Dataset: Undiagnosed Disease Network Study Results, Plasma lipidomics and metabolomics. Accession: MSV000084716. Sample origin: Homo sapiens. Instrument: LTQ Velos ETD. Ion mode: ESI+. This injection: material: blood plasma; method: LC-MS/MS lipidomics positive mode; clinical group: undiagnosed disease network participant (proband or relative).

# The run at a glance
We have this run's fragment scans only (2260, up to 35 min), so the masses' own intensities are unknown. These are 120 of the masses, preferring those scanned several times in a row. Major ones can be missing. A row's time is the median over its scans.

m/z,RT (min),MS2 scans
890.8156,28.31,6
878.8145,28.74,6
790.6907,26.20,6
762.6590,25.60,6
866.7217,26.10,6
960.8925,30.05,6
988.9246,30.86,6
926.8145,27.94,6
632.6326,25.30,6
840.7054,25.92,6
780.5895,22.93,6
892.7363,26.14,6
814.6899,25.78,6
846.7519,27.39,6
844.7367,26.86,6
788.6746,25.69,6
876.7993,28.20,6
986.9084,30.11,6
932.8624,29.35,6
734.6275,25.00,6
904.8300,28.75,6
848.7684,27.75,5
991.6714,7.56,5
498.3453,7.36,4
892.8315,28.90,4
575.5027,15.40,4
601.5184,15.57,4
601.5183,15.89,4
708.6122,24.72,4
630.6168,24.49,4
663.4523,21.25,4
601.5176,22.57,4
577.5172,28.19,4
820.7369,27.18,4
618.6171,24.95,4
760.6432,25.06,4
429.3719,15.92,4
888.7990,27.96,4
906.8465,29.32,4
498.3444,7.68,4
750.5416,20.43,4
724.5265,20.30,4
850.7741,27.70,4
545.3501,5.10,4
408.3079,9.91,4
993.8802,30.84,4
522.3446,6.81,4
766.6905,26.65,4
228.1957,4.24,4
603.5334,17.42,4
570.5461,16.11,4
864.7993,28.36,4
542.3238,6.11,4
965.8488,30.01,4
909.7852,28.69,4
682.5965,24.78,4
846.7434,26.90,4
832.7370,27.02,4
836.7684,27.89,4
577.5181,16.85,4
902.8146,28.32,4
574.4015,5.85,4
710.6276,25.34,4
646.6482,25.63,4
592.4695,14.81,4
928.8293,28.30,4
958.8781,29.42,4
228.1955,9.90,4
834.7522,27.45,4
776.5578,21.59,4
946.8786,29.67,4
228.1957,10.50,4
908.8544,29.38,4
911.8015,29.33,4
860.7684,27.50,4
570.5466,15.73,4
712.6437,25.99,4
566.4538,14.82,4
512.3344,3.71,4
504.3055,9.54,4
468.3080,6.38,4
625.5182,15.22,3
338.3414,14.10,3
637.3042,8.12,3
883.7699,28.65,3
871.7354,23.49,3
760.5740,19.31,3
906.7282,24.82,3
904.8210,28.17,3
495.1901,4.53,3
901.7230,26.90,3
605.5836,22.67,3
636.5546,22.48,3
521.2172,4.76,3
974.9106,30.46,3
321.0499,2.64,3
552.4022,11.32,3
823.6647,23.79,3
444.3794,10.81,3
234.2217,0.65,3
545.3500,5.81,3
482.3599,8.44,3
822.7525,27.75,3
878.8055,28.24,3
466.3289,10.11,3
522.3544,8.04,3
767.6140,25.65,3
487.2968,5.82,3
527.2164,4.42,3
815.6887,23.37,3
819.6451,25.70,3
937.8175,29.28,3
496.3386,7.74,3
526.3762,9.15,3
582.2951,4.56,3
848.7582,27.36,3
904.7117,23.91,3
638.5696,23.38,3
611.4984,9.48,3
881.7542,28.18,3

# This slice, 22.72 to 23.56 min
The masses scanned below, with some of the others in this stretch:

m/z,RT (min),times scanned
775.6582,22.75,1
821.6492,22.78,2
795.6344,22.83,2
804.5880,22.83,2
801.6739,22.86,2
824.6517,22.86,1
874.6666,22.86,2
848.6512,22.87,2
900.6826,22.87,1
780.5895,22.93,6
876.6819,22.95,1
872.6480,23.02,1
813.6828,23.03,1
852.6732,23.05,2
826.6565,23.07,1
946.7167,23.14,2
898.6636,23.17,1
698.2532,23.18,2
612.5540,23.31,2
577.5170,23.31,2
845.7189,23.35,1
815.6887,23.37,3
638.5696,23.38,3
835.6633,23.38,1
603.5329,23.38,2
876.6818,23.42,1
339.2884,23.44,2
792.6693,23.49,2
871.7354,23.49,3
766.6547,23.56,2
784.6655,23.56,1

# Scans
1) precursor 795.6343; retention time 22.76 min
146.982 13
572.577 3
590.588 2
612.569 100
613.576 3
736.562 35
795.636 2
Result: Likely formula C44H89N2O6P ([M+Na]+, ion C44H89N2NaO6P+). (p = 0.78). Class: Sphingolipids.
Peaks: 146.982: C2H5NaO4P+; 736.562: C41H80NNaO6P+ (C3H9N lost); 795.636: C44H89N2NaO6P+ (precursor)

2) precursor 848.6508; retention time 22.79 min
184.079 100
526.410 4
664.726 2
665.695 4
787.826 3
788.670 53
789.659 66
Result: Composition C50H91NO7P+; not identified further.

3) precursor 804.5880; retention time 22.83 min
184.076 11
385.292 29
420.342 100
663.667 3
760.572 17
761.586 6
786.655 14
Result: Tentative composition C47H83NO7P+. A better scan would help confirm this.

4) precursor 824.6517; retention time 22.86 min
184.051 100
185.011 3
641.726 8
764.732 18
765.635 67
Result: Tentative composition C48H91NO7P+. A better scan would help confirm this.

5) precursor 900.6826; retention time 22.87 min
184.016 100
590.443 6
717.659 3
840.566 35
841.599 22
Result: Likely the lipid PC O-46:8 (C54H94NO7P, [M+H]+). A better scan would help confirm this. (p = 0.71).
Peaks: 184.016: C7H7NO3P+

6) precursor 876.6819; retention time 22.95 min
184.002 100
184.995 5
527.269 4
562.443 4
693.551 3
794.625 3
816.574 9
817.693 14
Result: Tentative composition C52H95NO7P+. A better scan would help confirm this.

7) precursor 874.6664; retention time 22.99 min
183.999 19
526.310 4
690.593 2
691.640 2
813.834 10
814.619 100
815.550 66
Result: Tentative composition C52H93NO7P+. A better scan would help confirm this.

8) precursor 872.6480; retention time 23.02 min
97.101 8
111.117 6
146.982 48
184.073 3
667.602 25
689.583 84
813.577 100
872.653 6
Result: Likely formula C50H92NO7P ([M+Na]+, ion C50H92NNaO7P+). (p = 0.97). Class: Glycerophospholipids.
Peaks: 97.101: C7H13+; 111.117: C8H15+; 146.982: C2H5NaO4P+; 813.577: C47H83NaO7P+ (C3H9N lost); 872.653: C50H92NNaO7P+ (precursor)

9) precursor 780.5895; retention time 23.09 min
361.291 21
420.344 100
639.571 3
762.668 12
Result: Tentative composition C45H83NO7P+. A better scan would help confirm this.

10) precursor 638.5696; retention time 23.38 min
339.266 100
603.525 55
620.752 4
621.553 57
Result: Tentative composition C39H76NO5+. A better scan would help confirm this.

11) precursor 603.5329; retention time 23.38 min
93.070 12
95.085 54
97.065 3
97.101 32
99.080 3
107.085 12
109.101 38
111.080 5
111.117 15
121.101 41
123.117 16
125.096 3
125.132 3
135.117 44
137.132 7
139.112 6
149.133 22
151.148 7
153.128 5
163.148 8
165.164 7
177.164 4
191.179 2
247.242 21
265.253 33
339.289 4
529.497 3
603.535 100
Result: Composition C39H71O4+; not identified further. (p = 1.00). Class: Glycerolipids.
Peaks: 93.070: C7H9+; 95.085: C7H11+; 97.065: C6H9O+; 97.101: C7H13+; 99.080: C6H11O+; 107.085: C8H11+; 109.101: C8H13+; 111.080: C7H11O+; 111.117: C8H15+; 121.101: C9H13+; 123.117: C9H15+; 125.096: C8H13O+; 125.132: C9H17+; 135.117: C10H15+; 137.132: C10H17+; 139.112: C9H15O+; 149.133: C11H17+; 151.148: C11H19+; 153.128: C10H17O+; 163.148: C12H19+; 165.164: C12H21+; 177.164: C13H21+; 191.179: C14H23+; 247.242: C18H31+; 265.253: C18H33O+; 339.289: C21H39O3+; 529.497: C36H65O2+ (C3H6O2 lost); 603.535: C39H71O4+ (precursor)

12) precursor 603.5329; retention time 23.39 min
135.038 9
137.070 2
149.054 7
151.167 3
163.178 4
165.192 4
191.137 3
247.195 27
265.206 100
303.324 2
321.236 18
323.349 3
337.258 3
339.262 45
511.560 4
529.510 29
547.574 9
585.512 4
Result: Composition C39H71O4+; not identified further. A better scan would help confirm this. Much of the strong signal is not assigned to this ion.

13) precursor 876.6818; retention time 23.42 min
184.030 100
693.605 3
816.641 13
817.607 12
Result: Likely the lipid PC O-44:6 (C52H94NO7P, [M+H]+). A better scan would help confirm this. (p = 0.75).
Peaks: 816.641: C50H89O6P+•; 817.607: C49H86O7P+ (C3H9N lost)

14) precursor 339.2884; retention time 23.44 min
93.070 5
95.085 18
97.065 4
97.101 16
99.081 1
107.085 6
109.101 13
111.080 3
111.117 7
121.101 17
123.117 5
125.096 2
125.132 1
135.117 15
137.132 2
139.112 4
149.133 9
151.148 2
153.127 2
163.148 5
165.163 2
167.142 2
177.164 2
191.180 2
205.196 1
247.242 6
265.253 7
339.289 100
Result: C21H40O4, seen as [M+H-H2O]+: MG 18:1.
Peaks: 93.070: C7H9+; 95.085: C7H11+; 97.065: C6H9O+; 97.101: C7H13+; 99.081: C6H11O+; 107.085: C8H11+; 109.101: C8H13+; 111.080: C7H11O+; 111.117: C8H15+; 121.101: C9H13+; 123.117: C9H15+; 125.096: C8H13O+; 125.132: C9H17+; 135.117: C10H15+; 137.132: C10H17+; 139.112: C9H15O+; 149.133: C11H17+ (C10H22O3 lost); 151.148: C11H19+ (C10H20O3 lost); 153.127: C10H17O+ (C11H22O2 lost); 163.148: C12H19+ (C9H20O3 lost); 165.163: C12H21+ (C9H18O3 lost); 167.142: C11H19O+ (C10H20O2 lost); 177.164: C13H21+ (C8H18O3 lost); 191.180: C14H23+ (C7H16O3 lost); 247.242: C18H31+ (C3H8O3 lost); 265.253: C18H33O+ (C3H6O2 lost); 339.289: C21H39O3+ (precursor)

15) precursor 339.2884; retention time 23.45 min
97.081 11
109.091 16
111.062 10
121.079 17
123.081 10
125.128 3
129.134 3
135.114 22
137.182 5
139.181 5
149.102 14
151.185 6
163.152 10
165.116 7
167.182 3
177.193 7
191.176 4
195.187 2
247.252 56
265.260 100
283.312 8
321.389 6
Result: Tentative composition C21H39O3+. A better scan would help confirm this. Much of the strong signal is not assigned to this ion.

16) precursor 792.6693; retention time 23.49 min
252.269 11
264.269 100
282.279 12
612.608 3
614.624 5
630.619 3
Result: Likely the lipid HexCer 42:2;O2 (C48H91NO8, [M+H-H2O]+). (p = 0.82).
Peaks: 252.269: C17H34N+; 264.269: C18H34N+; 282.279: C18H36NO+; 614.624: C42H80NO+ (C6H10O6 lost)

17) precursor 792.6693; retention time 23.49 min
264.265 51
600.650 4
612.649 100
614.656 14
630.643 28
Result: Tentative composition C48H90NO7+. A better scan would help confirm this.

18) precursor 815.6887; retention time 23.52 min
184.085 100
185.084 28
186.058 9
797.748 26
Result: Likely the lipid SM 42:2;O2 (C47H93N2O6P, [M+H]+). The selected precursor is its M+2 isotope peak. (p = 0.71)

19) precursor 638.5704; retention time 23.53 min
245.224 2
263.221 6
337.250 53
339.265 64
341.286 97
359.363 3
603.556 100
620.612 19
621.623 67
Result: Composition C39H76NO5+; not identified further. A better scan would help confirm this.

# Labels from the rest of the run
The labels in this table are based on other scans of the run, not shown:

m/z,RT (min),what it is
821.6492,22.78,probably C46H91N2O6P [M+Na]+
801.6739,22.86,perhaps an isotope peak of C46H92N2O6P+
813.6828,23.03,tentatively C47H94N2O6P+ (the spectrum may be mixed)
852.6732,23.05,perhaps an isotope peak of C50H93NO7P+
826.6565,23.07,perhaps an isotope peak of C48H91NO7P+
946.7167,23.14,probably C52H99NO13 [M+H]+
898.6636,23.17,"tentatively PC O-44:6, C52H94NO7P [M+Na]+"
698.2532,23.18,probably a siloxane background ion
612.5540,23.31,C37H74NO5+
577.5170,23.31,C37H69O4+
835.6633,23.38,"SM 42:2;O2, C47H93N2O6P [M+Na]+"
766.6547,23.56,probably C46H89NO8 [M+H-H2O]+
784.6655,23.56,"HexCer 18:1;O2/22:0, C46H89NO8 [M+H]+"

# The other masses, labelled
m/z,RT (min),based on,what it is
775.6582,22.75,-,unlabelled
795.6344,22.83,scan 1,probably C44H89N2O6P [M+Na]+
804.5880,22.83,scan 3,tentatively C47H83NO7P+
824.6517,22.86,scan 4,tentatively C48H91NO7P+
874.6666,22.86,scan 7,tentatively C52H93NO7P+
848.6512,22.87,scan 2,probably C50H91NO7P+
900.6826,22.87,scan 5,"likely PC O-46:8, C54H94NO7P [M+H]+"
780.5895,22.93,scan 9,tentatively C45H83NO7P+
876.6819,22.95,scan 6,tentatively C52H95NO7P+
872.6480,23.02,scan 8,probably C50H92NO7P [M+Na]+
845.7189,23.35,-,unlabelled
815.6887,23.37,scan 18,perhaps an isotope peak of C47H94N2O6P+
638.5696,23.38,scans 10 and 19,tentatively C39H76NO5+
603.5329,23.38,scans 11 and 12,C39H71O4+
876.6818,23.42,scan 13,"likely PC O-44:6, C52H94NO7P [M+H]+"
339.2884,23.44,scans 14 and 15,"putatively MG 18:1, C21H40O4 [M+H-H2O]+"
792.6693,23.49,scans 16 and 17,"likely HexCer 42:2;O2, C48H91NO8 [M+H-H2O]+"
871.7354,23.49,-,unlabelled